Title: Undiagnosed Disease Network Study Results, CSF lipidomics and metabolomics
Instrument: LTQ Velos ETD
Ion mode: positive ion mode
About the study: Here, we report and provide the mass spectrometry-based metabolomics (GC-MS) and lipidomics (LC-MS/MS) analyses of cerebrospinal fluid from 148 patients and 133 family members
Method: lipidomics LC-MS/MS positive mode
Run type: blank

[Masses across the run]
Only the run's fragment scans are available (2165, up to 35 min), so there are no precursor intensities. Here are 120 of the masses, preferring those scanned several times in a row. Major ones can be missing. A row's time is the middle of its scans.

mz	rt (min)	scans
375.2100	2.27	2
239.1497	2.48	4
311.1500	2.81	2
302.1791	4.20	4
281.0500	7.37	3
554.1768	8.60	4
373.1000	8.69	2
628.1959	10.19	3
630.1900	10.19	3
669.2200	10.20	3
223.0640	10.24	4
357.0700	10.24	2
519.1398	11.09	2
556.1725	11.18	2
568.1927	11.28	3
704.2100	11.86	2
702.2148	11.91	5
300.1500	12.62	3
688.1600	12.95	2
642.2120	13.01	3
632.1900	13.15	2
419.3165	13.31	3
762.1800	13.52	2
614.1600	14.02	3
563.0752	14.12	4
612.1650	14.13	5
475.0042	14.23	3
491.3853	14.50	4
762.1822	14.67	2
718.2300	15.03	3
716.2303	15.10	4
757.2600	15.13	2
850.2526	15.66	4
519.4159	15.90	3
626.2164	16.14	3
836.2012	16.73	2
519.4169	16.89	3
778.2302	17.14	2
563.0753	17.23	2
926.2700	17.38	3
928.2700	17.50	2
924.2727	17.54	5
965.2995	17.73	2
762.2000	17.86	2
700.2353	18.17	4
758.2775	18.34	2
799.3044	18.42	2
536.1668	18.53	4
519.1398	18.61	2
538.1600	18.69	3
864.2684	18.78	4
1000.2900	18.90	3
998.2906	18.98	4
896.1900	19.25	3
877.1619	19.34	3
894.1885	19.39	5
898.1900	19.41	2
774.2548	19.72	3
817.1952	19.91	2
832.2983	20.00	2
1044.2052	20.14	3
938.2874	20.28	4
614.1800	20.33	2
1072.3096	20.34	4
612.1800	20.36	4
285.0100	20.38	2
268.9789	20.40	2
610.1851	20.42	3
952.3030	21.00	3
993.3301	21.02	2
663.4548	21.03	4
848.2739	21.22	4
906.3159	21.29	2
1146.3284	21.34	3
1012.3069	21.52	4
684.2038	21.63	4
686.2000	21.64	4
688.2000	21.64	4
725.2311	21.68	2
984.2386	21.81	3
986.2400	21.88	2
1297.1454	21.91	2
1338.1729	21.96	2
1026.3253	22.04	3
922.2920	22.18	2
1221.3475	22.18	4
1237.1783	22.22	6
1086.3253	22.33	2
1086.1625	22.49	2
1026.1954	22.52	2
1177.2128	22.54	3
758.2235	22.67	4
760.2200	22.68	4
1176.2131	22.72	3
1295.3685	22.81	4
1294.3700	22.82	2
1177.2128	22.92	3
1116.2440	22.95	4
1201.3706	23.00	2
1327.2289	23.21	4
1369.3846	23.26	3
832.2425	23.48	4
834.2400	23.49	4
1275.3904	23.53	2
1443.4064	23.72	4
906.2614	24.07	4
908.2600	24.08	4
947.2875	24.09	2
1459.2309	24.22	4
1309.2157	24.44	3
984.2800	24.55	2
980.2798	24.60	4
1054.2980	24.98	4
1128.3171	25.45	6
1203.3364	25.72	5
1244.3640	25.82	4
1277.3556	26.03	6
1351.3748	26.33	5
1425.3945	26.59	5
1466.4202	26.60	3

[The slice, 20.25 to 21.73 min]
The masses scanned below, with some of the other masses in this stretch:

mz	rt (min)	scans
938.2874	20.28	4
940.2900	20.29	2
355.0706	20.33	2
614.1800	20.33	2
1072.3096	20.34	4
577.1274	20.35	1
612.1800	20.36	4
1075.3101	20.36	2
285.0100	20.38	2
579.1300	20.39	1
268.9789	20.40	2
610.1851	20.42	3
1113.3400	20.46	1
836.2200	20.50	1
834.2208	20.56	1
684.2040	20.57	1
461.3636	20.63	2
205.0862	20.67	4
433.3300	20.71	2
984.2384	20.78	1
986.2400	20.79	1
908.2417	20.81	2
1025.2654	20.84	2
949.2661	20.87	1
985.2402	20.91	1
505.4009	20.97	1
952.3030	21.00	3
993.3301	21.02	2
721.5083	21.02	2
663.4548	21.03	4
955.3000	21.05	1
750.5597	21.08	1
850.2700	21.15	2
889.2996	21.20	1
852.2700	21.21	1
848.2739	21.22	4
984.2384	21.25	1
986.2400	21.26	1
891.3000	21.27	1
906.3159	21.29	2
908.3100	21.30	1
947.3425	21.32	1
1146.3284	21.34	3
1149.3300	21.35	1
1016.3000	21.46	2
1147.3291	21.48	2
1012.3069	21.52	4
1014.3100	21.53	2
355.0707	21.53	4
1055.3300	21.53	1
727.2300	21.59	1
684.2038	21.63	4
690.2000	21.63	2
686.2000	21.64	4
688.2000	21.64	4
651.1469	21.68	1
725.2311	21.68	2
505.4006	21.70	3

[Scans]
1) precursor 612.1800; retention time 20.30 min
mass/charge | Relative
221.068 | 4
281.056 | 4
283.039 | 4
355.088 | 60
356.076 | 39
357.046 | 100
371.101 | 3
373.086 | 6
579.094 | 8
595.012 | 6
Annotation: Reads as siloxane background ion. A better scan would help confirm this. Confidence 0.93.

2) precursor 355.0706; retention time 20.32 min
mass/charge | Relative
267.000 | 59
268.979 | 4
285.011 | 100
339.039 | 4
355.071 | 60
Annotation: Reads as siloxane background ion. Confidence 0.95.

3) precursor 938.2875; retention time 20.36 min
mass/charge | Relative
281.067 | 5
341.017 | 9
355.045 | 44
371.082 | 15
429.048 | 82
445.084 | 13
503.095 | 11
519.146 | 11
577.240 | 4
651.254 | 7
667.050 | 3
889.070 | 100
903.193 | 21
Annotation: Reads as siloxane background ion. A better scan would help confirm this. Confidence 0.93.

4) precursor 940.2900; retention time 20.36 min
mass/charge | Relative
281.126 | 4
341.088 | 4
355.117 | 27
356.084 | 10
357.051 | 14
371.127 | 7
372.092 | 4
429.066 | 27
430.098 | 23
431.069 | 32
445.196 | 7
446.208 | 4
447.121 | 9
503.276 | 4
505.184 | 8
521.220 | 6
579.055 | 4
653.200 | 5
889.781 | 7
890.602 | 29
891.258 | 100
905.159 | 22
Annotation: Reads as siloxane background ion. A better scan would help confirm this. Confidence 0.92.

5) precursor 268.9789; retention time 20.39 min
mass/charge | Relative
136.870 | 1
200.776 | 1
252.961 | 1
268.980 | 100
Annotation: Reads as inorganic or metal-containing ion. A better scan would help confirm this. Confidence 0.78.

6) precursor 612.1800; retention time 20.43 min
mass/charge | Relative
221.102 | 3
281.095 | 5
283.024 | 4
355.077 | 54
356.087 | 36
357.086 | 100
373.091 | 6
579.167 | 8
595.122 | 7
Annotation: Reads as siloxane background ion. A better scan would help confirm this. Confidence 0.93.

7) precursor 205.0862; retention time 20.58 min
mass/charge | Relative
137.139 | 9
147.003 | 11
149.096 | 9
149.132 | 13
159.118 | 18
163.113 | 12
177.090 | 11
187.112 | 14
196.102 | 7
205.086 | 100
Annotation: Tentative composition C12H13O3+. A better scan would help confirm this.

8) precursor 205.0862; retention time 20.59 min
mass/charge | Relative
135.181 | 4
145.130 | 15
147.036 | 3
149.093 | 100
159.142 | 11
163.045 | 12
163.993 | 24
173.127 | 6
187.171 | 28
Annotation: The ion is C12H13O3+. A better scan would help confirm this. Some main peaks are unassigned, so the spectrum may be mixed.

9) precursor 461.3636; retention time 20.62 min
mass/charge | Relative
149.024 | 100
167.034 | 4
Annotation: C29H49O4+; most likely C29H48O4 as [M+H]+. No structure assigned. Confidence 0.98. Class: Benzene and substituted derivatives.
Fragment ions: 149.024 C8H5O3+
Chance of each structure for C29H48O4 [M+H]+: 1-O-decyl 2-O-undecyl benzene-1,2-dicarboxylate, CCCCCCCCCCCOC(=O)c1ccccc1C(=O)OCCCCCCCCCC, p=23% | 2-henicosoxycarbonylbenzoic acid, CCCCCCCCCCCCCCCCCCCCCOC(=O)c1ccccc1C(=O)O, p=11% | something else, p=66%

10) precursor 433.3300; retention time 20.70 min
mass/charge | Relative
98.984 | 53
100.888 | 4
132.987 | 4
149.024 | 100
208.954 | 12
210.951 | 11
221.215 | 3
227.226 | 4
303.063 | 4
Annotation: Tentative composition C27H45O4+. Confidence 0.58.
Fragment ions: 149.024 C8H5O3+
Chance of each structure for C27H44O4 [M+H]+: 2-O-decyl 1-O-nonyl benzene-1,2-dicarboxylate, CCCCCCCCCCOC(=O)c1ccccc1C(=O)OCCCCCCCCC, p=16% | something else, p=84%

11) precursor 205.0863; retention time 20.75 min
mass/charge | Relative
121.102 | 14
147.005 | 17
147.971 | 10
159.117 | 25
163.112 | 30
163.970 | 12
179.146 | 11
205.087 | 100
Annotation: Tentative composition C12H13O3+. A better scan would help confirm this.

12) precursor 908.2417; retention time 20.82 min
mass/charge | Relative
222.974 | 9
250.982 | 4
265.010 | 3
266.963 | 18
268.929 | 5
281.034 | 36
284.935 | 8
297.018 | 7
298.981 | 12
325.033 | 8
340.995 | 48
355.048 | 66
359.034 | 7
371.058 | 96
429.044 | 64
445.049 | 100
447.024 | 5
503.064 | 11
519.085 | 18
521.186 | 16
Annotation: Reads as siloxane background ion. A better scan would help confirm this. Confidence 0.93.

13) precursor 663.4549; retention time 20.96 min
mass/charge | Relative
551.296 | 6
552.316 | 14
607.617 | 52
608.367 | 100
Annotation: Tentative composition C42H64O4P+. A better scan would help confirm this. Some main peaks are unassigned, so the spectrum may be mixed.

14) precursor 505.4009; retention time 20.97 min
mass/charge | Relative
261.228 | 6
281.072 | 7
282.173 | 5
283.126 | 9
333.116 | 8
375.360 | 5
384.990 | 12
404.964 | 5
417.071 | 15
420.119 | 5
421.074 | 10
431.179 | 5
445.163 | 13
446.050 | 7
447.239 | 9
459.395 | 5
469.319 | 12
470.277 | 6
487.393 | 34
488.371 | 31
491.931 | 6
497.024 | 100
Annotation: Tentative composition C30H53N2O4+.

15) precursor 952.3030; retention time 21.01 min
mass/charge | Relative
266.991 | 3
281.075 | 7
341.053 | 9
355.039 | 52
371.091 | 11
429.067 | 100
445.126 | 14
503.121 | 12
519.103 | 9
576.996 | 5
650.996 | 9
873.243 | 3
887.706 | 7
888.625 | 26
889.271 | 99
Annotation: Reads as siloxane background ion. A better scan would help confirm this. Confidence 0.93.

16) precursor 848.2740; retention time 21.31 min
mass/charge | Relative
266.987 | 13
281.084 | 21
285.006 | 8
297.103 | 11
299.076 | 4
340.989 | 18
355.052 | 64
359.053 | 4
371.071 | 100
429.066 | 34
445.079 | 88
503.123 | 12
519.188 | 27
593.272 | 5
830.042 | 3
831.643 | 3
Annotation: Reads as siloxane background ion. A better scan would help confirm this. Confidence 0.93.

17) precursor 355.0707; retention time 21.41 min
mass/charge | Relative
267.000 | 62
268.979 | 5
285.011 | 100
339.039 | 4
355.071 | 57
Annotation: Reads as siloxane background ion. Confidence 0.95.

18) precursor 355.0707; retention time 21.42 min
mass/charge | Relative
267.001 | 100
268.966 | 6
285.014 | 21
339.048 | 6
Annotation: Reads as siloxane background ion. A better scan would help confirm this. Confidence 0.93.

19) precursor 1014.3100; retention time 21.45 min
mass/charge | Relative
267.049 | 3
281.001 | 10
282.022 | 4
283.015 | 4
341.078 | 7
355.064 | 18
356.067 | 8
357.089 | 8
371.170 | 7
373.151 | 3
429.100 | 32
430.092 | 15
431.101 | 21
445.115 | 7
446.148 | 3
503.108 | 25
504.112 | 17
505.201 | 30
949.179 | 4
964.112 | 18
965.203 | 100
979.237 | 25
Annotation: Reads as siloxane background ion. A better scan would help confirm this. Confidence 0.93.

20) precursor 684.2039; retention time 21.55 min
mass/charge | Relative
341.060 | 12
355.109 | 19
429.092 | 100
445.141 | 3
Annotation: Reads as siloxane background ion. A better scan would help confirm this. Confidence 0.93.

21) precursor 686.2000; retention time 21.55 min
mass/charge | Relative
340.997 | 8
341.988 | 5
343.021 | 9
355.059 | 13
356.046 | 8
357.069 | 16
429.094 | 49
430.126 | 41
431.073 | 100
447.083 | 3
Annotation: Reads as siloxane background ion. A better scan would help confirm this. Confidence 0.93.

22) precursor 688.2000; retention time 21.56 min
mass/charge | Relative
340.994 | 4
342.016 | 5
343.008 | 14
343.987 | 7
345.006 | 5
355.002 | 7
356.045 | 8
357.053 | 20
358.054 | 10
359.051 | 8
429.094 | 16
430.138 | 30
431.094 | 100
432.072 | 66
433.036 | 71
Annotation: Formula candidates: C29H39NO16P+ 0.11. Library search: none.

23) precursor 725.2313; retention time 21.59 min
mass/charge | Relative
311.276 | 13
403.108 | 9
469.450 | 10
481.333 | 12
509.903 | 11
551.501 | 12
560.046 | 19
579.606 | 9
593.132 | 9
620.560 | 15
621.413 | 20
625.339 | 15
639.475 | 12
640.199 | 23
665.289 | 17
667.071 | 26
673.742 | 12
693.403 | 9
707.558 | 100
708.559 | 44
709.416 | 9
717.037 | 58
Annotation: Tentative composition C33H41O18+. A better scan would help confirm this. Some main peaks are unassigned, so the spectrum may be mixed.

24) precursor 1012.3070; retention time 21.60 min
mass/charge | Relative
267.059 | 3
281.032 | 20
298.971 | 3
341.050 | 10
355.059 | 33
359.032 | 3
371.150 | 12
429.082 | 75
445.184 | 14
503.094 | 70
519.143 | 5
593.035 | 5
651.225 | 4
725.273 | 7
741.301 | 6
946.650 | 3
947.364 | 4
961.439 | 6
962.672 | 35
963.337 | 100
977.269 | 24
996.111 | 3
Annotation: Reads as siloxane background ion. A better scan would help confirm this. Confidence 0.93.

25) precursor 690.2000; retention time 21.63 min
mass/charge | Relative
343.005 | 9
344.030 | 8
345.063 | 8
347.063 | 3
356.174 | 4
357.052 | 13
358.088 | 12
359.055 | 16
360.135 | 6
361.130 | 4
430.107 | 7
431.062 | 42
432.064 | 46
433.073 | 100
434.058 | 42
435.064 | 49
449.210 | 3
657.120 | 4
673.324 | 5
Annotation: Formula candidates: C25H41NO19P+ 0.19. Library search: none.

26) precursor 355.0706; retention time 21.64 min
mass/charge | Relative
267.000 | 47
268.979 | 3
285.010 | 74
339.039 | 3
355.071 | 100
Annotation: Reads as siloxane background ion. Confidence 0.95.

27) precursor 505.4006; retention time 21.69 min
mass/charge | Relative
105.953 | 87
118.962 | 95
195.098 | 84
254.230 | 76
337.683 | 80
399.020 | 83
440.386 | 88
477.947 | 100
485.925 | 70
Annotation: Tentative composition C30H53N2O4+. A better scan would help confirm this.

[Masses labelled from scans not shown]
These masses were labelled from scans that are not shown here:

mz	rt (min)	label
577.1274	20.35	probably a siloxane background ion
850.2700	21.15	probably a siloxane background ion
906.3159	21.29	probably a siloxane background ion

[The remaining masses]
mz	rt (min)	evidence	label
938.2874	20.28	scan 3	probably a siloxane background ion
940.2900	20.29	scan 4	probably a siloxane background ion
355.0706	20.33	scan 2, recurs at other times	probably a siloxane background ion (perhaps background, or a peak's tail)
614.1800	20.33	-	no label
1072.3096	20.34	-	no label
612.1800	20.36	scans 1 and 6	probably a siloxane background ion
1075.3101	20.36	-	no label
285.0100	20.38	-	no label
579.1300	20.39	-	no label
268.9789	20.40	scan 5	probably an inorganic or metal-containing ion
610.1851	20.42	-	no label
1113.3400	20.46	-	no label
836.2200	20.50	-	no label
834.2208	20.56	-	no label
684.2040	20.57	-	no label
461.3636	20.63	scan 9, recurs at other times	probably C29H48O4 [M+H]+ (perhaps background, or a peak's tail)
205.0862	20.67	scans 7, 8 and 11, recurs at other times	tentatively C12H13O3+ (perhaps background, or a peak's tail)
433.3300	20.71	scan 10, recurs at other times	tentatively C27H45O4+ (perhaps background, or a peak's tail)
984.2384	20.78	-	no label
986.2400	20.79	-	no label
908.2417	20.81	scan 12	probably a siloxane background ion
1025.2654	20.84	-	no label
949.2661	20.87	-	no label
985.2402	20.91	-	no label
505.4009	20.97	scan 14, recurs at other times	tentatively C30H53N2O4+ (perhaps background, or a peak's tail)
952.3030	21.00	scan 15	probably a siloxane background ion
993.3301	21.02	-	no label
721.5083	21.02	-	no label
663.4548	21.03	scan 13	tentatively C42H64O4P+ (the spectrum may be mixed)
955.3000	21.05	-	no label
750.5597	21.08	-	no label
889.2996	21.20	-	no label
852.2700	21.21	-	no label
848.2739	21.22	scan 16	probably a siloxane background ion
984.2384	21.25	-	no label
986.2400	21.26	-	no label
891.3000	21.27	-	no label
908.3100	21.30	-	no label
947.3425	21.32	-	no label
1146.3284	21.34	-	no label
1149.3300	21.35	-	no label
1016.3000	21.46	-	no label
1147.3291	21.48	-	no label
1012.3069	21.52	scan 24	probably a siloxane background ion
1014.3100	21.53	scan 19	probably a siloxane background ion
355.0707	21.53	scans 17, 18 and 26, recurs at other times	probably a siloxane background ion (perhaps background, or a peak's tail)
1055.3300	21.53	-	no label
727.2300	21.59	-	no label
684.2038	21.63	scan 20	probably a siloxane background ion
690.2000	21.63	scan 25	no label
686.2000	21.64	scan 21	probably a siloxane background ion
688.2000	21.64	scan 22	no label
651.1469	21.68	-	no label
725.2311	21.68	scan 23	tentatively C33H41O18+ (the spectrum may be mixed)
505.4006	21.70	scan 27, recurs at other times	tentatively C30H53N2O4+ (perhaps background, or a peak's tail)